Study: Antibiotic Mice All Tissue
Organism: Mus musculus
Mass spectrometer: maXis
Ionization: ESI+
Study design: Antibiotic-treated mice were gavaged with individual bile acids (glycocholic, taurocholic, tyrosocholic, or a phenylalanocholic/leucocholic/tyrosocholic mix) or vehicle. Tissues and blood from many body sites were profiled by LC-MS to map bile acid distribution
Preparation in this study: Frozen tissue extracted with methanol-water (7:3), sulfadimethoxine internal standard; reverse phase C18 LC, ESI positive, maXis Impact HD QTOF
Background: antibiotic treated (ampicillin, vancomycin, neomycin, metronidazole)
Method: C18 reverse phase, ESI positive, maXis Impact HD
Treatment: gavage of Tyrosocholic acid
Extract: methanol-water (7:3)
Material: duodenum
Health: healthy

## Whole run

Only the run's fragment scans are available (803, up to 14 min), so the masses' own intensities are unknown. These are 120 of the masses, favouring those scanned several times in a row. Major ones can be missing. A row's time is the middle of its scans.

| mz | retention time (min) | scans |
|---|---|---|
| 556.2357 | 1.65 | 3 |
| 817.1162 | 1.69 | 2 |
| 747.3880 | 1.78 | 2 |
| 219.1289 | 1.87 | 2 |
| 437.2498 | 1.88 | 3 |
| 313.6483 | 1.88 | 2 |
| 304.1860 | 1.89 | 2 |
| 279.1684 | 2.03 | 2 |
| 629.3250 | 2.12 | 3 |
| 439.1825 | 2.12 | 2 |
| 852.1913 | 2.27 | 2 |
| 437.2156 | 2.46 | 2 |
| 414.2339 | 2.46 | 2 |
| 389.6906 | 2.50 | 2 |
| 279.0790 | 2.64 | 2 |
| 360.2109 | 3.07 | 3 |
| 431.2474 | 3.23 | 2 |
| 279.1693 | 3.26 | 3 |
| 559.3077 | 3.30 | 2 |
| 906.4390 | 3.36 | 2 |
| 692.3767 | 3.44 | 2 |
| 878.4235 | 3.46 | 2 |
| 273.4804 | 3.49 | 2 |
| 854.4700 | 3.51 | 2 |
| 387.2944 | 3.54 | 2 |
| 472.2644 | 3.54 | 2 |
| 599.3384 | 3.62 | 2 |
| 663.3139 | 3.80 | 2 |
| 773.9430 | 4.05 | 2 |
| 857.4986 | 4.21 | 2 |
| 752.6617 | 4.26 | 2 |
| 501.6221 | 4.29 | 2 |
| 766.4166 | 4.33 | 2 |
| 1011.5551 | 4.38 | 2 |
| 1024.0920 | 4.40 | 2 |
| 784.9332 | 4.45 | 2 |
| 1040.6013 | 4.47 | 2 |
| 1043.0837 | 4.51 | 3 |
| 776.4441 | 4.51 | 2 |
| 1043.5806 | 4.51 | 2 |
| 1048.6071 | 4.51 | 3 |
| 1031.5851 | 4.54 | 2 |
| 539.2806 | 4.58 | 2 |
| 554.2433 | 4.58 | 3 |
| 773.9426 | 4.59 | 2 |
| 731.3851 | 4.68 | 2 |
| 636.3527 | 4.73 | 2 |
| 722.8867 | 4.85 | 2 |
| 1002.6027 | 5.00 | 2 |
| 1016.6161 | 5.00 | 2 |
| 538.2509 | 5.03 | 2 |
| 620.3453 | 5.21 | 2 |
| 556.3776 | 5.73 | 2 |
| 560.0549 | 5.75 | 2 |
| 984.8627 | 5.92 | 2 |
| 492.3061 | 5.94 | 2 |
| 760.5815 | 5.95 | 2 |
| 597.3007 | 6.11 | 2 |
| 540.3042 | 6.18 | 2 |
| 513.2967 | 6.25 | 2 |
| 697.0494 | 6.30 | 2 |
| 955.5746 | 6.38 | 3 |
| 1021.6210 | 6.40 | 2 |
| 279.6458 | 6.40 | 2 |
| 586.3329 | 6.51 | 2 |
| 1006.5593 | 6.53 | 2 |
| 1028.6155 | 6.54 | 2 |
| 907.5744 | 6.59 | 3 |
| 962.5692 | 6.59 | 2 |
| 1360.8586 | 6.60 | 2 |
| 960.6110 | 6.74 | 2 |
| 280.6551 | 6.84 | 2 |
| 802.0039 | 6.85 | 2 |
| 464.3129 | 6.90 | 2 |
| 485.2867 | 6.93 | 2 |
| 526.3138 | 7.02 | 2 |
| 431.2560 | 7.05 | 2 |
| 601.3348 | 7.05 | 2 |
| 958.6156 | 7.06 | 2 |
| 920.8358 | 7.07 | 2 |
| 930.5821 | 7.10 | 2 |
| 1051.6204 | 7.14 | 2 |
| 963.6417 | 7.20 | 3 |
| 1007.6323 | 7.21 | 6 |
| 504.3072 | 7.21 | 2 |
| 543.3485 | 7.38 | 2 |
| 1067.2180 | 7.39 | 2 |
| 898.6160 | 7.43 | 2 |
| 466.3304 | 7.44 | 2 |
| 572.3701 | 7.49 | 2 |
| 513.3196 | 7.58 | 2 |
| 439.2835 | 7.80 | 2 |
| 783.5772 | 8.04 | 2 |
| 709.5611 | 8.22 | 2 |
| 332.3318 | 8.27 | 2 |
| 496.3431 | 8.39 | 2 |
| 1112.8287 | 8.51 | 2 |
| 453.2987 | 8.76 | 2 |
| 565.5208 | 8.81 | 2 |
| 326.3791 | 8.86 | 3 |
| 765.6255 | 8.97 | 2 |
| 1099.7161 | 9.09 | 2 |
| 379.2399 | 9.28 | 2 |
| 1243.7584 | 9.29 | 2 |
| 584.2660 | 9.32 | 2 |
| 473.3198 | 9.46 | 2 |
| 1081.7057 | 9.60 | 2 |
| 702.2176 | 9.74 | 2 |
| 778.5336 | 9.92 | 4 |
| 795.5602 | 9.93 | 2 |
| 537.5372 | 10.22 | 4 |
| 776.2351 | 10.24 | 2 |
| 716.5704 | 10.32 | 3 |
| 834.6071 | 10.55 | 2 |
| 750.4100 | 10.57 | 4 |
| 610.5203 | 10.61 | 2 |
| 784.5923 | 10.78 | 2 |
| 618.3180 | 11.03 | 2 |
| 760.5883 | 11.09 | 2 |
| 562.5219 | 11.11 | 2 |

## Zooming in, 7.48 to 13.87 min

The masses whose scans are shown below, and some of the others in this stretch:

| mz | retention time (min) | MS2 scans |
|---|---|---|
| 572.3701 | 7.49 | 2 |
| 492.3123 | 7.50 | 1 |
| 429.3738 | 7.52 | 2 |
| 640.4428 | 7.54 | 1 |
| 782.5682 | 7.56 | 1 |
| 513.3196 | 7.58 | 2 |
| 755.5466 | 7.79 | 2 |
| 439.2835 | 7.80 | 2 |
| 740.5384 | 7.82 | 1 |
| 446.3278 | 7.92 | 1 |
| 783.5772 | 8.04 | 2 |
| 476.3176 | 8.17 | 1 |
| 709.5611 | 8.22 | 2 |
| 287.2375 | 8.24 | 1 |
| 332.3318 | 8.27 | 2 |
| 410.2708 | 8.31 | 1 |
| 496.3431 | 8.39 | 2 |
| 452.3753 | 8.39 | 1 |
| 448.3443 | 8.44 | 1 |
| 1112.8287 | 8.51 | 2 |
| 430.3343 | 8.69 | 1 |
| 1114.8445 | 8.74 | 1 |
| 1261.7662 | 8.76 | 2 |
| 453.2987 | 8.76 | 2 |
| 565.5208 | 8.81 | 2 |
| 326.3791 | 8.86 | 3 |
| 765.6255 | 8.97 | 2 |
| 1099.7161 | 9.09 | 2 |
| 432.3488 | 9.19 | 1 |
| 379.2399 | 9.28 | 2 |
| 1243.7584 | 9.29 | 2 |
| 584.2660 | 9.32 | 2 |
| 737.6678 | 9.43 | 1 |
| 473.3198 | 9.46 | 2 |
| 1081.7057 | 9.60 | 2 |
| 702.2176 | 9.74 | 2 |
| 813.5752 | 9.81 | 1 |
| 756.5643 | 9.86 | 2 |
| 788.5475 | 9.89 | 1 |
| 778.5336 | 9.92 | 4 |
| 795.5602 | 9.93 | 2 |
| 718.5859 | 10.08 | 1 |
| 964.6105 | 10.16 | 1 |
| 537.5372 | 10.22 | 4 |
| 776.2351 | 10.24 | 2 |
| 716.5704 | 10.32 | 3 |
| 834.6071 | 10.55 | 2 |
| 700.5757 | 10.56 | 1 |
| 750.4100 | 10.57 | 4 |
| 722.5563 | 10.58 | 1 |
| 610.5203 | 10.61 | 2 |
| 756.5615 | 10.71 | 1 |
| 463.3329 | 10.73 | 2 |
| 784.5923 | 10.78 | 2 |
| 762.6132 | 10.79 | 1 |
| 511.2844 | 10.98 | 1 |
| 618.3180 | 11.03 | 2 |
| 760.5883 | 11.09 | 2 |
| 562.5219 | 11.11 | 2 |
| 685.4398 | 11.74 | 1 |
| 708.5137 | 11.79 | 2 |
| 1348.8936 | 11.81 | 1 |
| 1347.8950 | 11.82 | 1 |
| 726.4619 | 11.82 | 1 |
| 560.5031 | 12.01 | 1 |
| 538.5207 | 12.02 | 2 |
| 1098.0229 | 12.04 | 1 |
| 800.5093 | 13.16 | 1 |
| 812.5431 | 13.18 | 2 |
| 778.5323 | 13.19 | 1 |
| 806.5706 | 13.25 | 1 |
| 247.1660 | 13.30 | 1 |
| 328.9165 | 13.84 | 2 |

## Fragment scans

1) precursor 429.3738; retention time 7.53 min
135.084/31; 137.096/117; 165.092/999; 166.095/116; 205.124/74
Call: Likely formula C29H48O2 ([M+H]+, ion C29H49O2+).
Chance of each structure for C29H48O2 [M+H]+:
0.19 Cc1c(C)c2c(c(C)c1O)CCC(C)(C=CCC(C)CCCC(C)CCCC(C)C)O2
0.05 Cc1c(C)c2c(c(C)c1O)CCC(C)(CCCC(C)CCCC(C)CCC1CC1C)O2
0.04 C=C(C)C(CCC(C)CCCC(C)C)CCC1(C)CCc2c(C)c(O)c(C)c(C)c2O1
0.03 CCCCCCCCCCCCCC=CCC1(C)CCc2c(C)c(O)c(C)c(C)c2O1
0.69 other
Peaks:
137.096 = C9H13O+
165.092 = C10H13O2+
205.124 = C13H17O2+

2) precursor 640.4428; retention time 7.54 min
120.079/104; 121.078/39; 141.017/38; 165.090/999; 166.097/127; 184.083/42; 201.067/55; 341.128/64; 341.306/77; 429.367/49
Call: Likely formula C35H58O9 ([M+NH4]+, ion C35H62NO9+). This ion alone may not settle the call.
Peaks:
165.090 = C10H13O2+
184.083 = C5H14NO6+
201.067 = C16H9+
341.306 = C21H41O3+

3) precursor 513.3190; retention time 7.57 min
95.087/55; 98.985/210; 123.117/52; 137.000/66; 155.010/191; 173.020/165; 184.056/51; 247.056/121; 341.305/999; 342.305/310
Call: Likely the lipid LPG 18:0 (C24H49O9P, [M+H]+). A better scan would help confirm this.
Peaks:
95.087 = C7H11+
98.985 = H4O4P+
123.117 = C9H15+
137.000 = C3H6O4P+
155.010 = C3H8O5P+
173.020 = C3H10O6P+
341.305 = C21H41O3+

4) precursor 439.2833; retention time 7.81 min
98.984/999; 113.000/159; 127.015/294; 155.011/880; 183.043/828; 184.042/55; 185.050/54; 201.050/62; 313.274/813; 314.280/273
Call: Tentatively CCCCCCCCCCCCCCCC(=O)OCC(O)COP(=O)(O)OCC or a related isomer (C21H43O7P, [M+H]+). Likely class: Glycerophospholipids.
Peaks:
98.984 = H4O4P+
113.000 = CH6O4P+
127.015 = C2H8O4P+
201.050 = C5H14O6P+
313.274 = C19H37O3+

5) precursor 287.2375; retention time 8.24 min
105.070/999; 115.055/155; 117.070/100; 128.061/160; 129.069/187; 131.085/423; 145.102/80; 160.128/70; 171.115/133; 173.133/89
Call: Composition C20H31O+; not identified further.
Peaks:
105.070 = C8H9+
115.055 = C9H7+
117.070 = C9H9+
129.069 = C10H9+
131.085 = C10H11+
145.102 = C11H13+
171.115 = C13H15+
173.133 = C13H17+

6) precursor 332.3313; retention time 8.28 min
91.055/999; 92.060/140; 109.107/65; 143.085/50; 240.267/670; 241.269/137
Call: [M]+ of C23H42N; probably Benzyl-dimethyl-tetradecylammonium, CCCCCCCCCCCCCC[N+](C)(C)Cc1ccccc1 or a near isomer. A better scan would help confirm this.
Peaks:
91.055 = C7H7+
240.267 = C16H34N+ loss of C7H8

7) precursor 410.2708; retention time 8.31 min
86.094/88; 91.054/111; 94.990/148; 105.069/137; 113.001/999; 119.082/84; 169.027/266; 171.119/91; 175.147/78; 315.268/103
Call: Tentatively Met-C16:0, CCCCCCCCCCCCCCCC(=O)NC(CCSC)C(=O)O or a related isomer (C21H41NO3S, [M+Na]+). This ion alone may not settle the call.
Peaks:
91.054 = C7H7+
171.119 = C10H19S+

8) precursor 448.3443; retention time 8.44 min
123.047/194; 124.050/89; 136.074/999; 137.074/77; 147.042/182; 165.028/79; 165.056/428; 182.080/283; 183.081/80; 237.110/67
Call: Composition C27H46NO4+; not identified further. Likely class: Carboxylic acids and derivatives.
Peaks:
136.074 = C8H10NO+
147.042 = C9H7O2+
165.056 = C9H9O3+
182.080 = C9H12NO3+
237.110 = C13H17O4+

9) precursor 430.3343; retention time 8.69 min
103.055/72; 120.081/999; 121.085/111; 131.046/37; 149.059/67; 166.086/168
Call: Likely formula C27H43NO3 ([M+H]+, ion C27H44NO3+).
Peaks:
103.055 = C8H7+
120.081 = C8H10N+
149.059 = C9H9O2+
166.086 = C9H12NO2+

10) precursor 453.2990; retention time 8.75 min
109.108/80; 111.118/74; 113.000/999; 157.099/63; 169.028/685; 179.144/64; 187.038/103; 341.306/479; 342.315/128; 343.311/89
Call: Tentatively CCCCCCCCCCCCCCCCCC(=O)OCC(O)COP(=O)(O)OC or a related isomer (C22H45O7P, [M+H]+).
Peaks:
111.118 = C8H15+
113.000 = CH6O4P+
157.099 = C12H13+
179.144 = C12H19O+
341.306 = C21H41O3+

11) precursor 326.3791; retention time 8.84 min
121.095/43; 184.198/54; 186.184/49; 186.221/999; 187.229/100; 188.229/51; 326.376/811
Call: Tentatively Didecyl-dimethylammonium, CCCCCCCCCC[N+](C)(C)CCCCCCCCCC or a related isomer (C22H48N, [M]+). A better scan would help confirm this.
Peaks:
186.221 = C12H28N+
326.376 = C22H48N+ precursor

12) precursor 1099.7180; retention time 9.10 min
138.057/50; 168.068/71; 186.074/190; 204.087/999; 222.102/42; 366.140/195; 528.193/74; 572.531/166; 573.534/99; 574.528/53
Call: Ion formula probably C54H103N2O20+.
Peaks:
186.074 = C8H12NO4+
204.087 = C8H14NO5+
366.140 = C14H24NO10+

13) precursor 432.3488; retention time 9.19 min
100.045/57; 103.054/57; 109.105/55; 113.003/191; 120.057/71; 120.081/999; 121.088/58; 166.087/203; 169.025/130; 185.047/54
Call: Tentatively N-Stearoyl phenylalanine, CCCCCCCCCCCCCCCCCC(=O)NC(Cc1ccccc1)C(=O)O or a related isomer (C27H45NO3, [M+H]+). Likely class: Carboxylic acids and derivatives.
Peaks:
103.054 = C8H7+
120.081 = C8H10N+
166.087 = C9H12NO2+

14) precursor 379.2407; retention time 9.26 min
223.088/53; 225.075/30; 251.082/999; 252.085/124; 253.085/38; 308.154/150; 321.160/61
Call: Likely formula C24H30N2O2 ([M+H]+, ion C24H31N2O2+).
Chance of each structure for C24H30N2O2 [M+H]+:
0.51 1,4-bis(pentylamino)anthracene-9,10-dione, CCCCCNc1ccc(NCCCCC)c2c1C(=O)c1ccccc1C2=O
0.10 1,4-bis(3-methylbutylamino)anthracene-9,10-dione, CC(C)CCNc1ccc(NCCC(C)C)c2c1C(=O)c1ccccc1C2=O
0.39 other
Peaks:
223.088 = C14H11N2O+
251.082 = C15H11N2O2+
321.160 = C20H21N2O2+ loss of C4H10

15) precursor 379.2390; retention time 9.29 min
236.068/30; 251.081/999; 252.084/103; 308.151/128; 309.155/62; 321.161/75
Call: Tentatively 1,4-bis(pentylamino)anthracene-9,10-dione, CCCCCNc1ccc(NCCCCC)c2c1C(=O)c1ccccc1C2=O (C24H30N2O2, [M+H]+). Likely class: Anthracenes.
Chance of each structure for C24H30N2O2 [M+H]+:
0.50 1,4-bis(pentylamino)anthracene-9,10-dione, CCCCCNc1ccc(NCCCCC)c2c1C(=O)c1ccccc1C2=O
0.10 1,4-bis(3-methylbutylamino)anthracene-9,10-dione, CC(C)CCNc1ccc(NCCC(C)C)c2c1C(=O)c1ccccc1C2=O
0.40 other
Peaks:
251.081 = C15H11N2O2+
321.161 = C20H21N2O2+ loss of C4H10

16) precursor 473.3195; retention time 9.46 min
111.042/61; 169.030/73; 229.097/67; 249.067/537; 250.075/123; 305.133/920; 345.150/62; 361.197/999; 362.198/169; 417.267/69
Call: Likely formula C29H45O3P ([M+H]+, ion C29H46O3P+).
Chance of each structure for C29H45O3P [M+H]+:
0.25 CC(C)(C)c1ccc(OP(C)(=O)Oc2ccc(C(C)(C)C)cc2C(C)(C)C)c(C(C)(C)C)c1
0.14 bis(2,4-ditert-butylphenyl) methyl phosphite, COP(Oc1ccc(C(C)(C)C)cc1C(C)(C)C)Oc1ccc(C(C)(C)C)cc1C(C)(C)C
0.11 Cc1cc(C(C)(C)C)c(OP(O)Oc2ccc(C(C)(C)C)cc2C(C)(C)C)c(C(C)(C)C)c1
0.50 other
Peaks:
229.097 = C11H18O3P+
305.133 = C17H22O3P+

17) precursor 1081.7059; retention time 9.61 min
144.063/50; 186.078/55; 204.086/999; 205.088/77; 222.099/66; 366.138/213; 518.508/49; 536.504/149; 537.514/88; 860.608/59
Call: Tentatively GA2 t18:0/16:1, CCCCCCCCCC=CCCCCC(=O)NC(COC1OC(CO)C(OC2OC(CO)C(OC3OC(CO)C(O)C(O)C3NC(C)=O)C(O)C2O)C(O)C1O)C(O)C(O)CCCCCCCCCCCCCC or a related isomer (C54H100N2O19, [M+H]+).
Peaks:
186.078 = C8H12NO4+
204.086 = C8H14NO5+
222.099 = C8H16NO6+
366.138 = C14H24NO10+
860.608 = C46H86NO13+

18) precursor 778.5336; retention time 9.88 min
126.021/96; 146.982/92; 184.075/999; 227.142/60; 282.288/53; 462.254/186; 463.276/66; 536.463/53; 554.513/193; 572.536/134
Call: Likely the lipid PC 36:6 (C44H76NO8P, [M+H]+).
Peaks:
146.982 = C4H4O4P+
463.276 = C23H44O7P+
554.513 = C34H68NO4+

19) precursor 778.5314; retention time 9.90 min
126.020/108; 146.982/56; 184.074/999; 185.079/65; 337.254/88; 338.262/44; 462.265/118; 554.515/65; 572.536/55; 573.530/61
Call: Likely formula C44H76NO8P ([M+H]+, ion C44H77NO8P+).
Peaks:
462.265 = C22H41NO7P+
554.515 = C34H68NO4+

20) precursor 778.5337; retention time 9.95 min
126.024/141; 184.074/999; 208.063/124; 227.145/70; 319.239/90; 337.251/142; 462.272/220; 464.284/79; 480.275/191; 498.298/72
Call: Likely formula C44H76NO8P ([M+H]+, ion C44H77NO8P+).
Peaks:
227.145 = C16H19O+
462.272 = C26H41NO4P+
480.275 = C22H43NO8P+
498.298 = C26H45NO6P+

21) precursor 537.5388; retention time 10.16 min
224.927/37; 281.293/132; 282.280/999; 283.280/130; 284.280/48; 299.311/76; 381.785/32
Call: Tentatively N-[2-(hexadecanoylamino)ethyl]hexadecanamide, CCCCCCCCCCCCCCCC(=O)NCCNC(=O)CCCCCCCCCCCCCCC or a related isomer (C34H68N2O2, [M+H]+).
Peaks:
281.293 = C18H37N2+
282.280 = C18H36NO+

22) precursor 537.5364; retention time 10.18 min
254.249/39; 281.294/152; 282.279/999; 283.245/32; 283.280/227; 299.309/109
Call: Tentatively N-[2-(hexadecanoylamino)ethyl]hexadecanamide, CCCCCCCCCCCCCCCC(=O)NCCNC(=O)CCCCCCCCCCCCCCC or a related isomer (C34H68N2O2, [M+H]+).
Peaks:
281.294 = C18H37N2+
282.279 = C18H36NO+

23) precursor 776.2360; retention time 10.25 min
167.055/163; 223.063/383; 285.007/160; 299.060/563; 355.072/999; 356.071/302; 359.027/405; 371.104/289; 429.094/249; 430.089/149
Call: Likely siloxane background ion.

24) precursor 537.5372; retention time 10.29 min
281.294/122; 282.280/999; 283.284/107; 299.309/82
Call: Tentatively N-[2-(hexadecanoylamino)ethyl]hexadecanamide, CCCCCCCCCCCCCCCC(=O)NCCNC(=O)CCCCCCCCCCCCCCC or a related isomer (C34H68N2O2, [M+H]+).
Peaks:
281.294 = C18H37N2+
282.280 = C18H36NO+
299.309 = C18H39N2O+

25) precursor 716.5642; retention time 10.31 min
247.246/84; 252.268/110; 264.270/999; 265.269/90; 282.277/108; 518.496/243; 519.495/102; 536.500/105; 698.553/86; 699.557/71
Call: Tentatively the lipid HexCer 34:1;O3 (C40H77NO9, [M+H]+).
Peaks:
252.268 = C17H34N+
264.270 = C18H34N+
282.277 = C18H36NO+
518.496 = C34H64NO2+
519.495 = C38H63+
536.500 = C34H66NO3+
698.553 = C40H76NO8+ loss of H2O

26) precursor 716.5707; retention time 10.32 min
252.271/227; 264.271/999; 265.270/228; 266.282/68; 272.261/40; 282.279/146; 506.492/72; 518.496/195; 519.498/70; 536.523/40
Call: Likely the lipid HexCer 34:1;O3 (C40H77NO9, [M+H]+).
Peaks:
252.271 = C17H34N+
264.271 = C18H34N+
266.282 = C18H36N+
272.261 = C16H34NO2+
282.279 = C18H36NO+
506.492 = C33H64NO2+
518.496 = C34H64NO2+

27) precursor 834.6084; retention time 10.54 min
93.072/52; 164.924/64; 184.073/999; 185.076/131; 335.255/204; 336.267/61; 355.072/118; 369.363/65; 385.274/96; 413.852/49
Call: Likely formula C48H84NO8P ([M+H]+, ion C48H85NO8P+).
Peaks:
335.255 = C21H35O3+

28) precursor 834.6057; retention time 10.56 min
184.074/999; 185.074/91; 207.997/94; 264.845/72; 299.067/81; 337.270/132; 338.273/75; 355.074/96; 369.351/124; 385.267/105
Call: Likely formula C48H84NO8P ([M+H]+, ion C48H85NO8P+). Likely class: Glycerophospholipids.
Peaks:
337.270 = C21H37O3+
369.351 = C27H45+

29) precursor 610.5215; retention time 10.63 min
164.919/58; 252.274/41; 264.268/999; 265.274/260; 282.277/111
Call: Likely the lipid Cer 40:7;O2 (C40H67NO3, [M+H]+).
Peaks:
264.268 = C18H34N+
282.277 = C18H36NO+

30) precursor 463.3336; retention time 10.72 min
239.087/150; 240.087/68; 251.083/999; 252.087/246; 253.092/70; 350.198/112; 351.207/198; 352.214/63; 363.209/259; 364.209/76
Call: Likely formula C30H42N2O2 ([M+H]+, ion C30H43N2O2+).
Chance of each structure for C30H42N2O2 [M+H]+:
0.18 1,4-bis(2-ethylhexylamino)anthracene-9,10-dione, CCCCC(CC)CNc1ccc(NCC(CC)CCCC)c2c1C(=O)c1ccccc1C2=O
0.15 1,4-bis(octylamino)anthracene-9,10-dione, CCCCCCCCNc1ccc(NCCCCCCCC)c2c1C(=O)c1ccccc1C2=O
0.67 other
Peaks:
239.087 = C19H11+
351.207 = C22H27N2O2+
363.209 = C23H27N2O2+

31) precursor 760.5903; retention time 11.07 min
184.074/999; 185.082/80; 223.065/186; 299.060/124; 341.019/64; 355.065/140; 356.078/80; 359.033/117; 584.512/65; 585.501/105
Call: Likely formula C42H82NO8P ([M+H]+, ion C42H83NO8P+).
Peaks:
185.082 = C9H13O4+
584.512 = C35H71NO3P+
585.501 = C35H70O4P+

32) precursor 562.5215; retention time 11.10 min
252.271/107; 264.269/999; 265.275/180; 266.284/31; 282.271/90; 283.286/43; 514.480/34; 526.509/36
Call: Tentatively the lipid Cer 36:3;O2 (C36H67NO3, [M+H]+).
Peaks:
264.269 = C18H34N+

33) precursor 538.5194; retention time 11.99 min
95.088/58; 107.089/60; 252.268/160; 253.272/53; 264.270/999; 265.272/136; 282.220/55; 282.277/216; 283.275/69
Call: Tentatively the lipid Cer 34:1;O2 (C34H67NO3, [M+H]+). A better scan would help confirm this.
Peaks:
252.268 = C17H34N+
264.270 = C18H34N+
282.277 = C18H36NO+

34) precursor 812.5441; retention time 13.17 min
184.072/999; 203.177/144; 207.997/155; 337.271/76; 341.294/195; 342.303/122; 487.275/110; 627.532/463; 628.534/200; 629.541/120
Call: Likely formula C44H78NO10P ([M+H]+, ion C44H79NO10P+).
Peaks:
184.072 = C5H15NO4P+
203.177 = C15H23+
337.271 = C21H37O3+

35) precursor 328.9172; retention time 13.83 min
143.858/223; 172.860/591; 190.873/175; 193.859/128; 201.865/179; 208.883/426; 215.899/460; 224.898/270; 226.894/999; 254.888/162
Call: Likely inorganic or metal-containing ion.

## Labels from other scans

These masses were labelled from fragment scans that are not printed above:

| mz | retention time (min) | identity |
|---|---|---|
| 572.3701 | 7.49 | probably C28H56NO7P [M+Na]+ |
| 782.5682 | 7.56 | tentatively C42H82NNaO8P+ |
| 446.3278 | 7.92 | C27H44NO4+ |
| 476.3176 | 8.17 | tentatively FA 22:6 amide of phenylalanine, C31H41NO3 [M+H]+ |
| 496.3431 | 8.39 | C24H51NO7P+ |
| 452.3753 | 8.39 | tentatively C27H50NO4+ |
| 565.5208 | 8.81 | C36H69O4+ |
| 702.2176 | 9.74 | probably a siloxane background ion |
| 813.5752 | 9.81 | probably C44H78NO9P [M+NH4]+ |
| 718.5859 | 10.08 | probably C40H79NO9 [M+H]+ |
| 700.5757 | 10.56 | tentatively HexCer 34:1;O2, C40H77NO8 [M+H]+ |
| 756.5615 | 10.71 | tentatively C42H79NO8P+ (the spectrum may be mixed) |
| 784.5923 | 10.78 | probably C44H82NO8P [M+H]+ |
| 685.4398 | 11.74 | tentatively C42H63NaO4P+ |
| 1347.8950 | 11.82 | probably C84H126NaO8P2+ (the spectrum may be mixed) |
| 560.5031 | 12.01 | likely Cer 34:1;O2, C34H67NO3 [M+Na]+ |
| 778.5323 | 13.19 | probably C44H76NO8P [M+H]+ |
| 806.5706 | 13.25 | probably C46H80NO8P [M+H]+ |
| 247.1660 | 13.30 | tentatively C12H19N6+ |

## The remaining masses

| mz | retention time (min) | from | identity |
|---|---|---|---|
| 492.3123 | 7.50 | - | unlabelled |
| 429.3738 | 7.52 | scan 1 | probably C29H48O2 [M+H]+ |
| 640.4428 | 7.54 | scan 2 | probably C35H58O9 [M+NH4]+ |
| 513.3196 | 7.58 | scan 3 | likely LPG 18:0, C24H49O9P [M+H]+ |
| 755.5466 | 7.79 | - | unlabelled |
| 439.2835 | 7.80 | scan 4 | tentatively CCCCCCCCCCCCCCCC(=O)OCC(O)COP(=O)(O)OCC or an isomer, C21H43O7P [M+H]+ |
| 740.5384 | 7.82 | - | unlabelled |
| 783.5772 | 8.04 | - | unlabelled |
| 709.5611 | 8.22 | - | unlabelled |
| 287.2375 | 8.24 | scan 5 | C20H31O+ |
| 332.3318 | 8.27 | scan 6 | likely Benzyl-dimethyl-tetradecylammonium or an isomer, C23H42N [M]+, usually a lab contaminant |
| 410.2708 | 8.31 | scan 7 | tentatively Met-C16:0 or an isomer, C21H41NO3S [M+Na]+ |
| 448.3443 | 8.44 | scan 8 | C27H46NO4+ |
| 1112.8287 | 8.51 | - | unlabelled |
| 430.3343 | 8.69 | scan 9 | probably C27H43NO3 [M+H]+ |
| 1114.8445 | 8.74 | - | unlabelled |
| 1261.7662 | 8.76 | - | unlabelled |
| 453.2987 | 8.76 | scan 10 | tentatively CCCCCCCCCCCCCCCCCC(=O)OCC(O)COP(=O)(O)OC or an isomer, C22H45O7P [M+H]+ |
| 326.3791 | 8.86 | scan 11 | tentatively Didecyl-dimethylammonium or an isomer, C22H48N [M]+, usually a lab contaminant |
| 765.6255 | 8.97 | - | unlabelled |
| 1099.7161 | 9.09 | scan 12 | tentatively C54H103N2O20+ |
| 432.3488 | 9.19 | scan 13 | tentatively N-Stearoyl phenylalanine or an isomer, C27H45NO3 [M+H]+ |
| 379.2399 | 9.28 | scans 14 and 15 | tentatively 1,4-bis(pentylamino)anthracene-9,10-dione, C24H30N2O2 [M+H]+, usually a lab contaminant |
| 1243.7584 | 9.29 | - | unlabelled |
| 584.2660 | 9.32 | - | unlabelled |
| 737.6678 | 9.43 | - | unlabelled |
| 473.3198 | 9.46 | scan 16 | probably C29H45O3P [M+H]+ |
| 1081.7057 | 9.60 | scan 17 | tentatively GA2 t18:0/16:1 or an isomer, C54H100N2O19 [M+H]+ |
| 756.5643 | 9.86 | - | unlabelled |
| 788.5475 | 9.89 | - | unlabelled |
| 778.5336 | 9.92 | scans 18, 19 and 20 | likely PC 36:6, C44H76NO8P [M+H]+ |
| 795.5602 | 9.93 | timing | probably [M+NH4]+ of the molecule that gives 778.5336 (likely PC 36:6) |
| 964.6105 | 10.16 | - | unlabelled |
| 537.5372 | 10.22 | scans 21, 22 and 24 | tentatively N-[2-(hexadecanoylamino)ethyl]hexadecanamide or an isomer, C34H68N2O2 [M+H]+, usually a lab contaminant |
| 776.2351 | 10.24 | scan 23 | probably a siloxane background ion |
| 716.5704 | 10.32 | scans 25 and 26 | likely HexCer 34:1;O3, C40H77NO9 [M+H]+ |
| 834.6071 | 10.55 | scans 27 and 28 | probably C48H84NO8P [M+H]+ |
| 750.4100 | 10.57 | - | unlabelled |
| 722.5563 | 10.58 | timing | probably [M+Na]+ of the molecule that gives 700.5757 (tentatively HexCer 34:1;O2) |
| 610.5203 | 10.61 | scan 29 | likely Cer 40:7;O2, C40H67NO3 [M+H]+ |
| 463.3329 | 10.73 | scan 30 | probably C30H42N2O2 [M+H]+ |
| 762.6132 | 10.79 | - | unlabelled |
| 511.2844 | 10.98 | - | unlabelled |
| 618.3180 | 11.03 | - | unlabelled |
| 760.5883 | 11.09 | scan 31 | probably C42H82NO8P [M+H]+ |
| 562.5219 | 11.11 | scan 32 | tentatively Cer 36:3;O2, C36H67NO3 [M+H]+ |
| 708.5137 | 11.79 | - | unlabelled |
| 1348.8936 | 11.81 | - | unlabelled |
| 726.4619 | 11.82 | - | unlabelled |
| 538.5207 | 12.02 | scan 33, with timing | probably [M+H]+ of the molecule that gives 560.5031 (likely Cer 34:1;O2) |
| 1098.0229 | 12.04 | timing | probably [2M+Na]+ of the molecule that gives 560.5031 (likely Cer 34:1;O2) |
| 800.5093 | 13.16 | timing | probably [M+Na]+ of the molecule that gives 778.5323 (C44H76NO8P) |
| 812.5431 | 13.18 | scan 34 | probably C44H78NO10P [M+H]+ |
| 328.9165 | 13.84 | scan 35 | probably an inorganic or metal-containing ion |

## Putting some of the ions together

- At 9.92 min, 2 masses probably come from one molecule, likely PC 36:6 (C44H76NO8P): 778.5336 [M+H]+ and 795.5602 [M+NH4]+.
- At 10.56 min, 2 masses probably come from one molecule, tentatively HexCer 34:1;O2 (C40H77NO8): 700.5757 [M+H]+ and 722.5563 [M+Na]+.
- At 12.01 min, 3 masses probably come from one molecule, likely Cer 34:1;O2 (C34H67NO3): 560.5031 [M+Na]+, 538.5207 [M+H]+ and 1098.0229 [2M+Na]+.
- At 13.19 min, 2 masses probably come from one molecule, C44H76NO8P: 778.5323 [M+H]+ and 800.5093 [M+Na]+.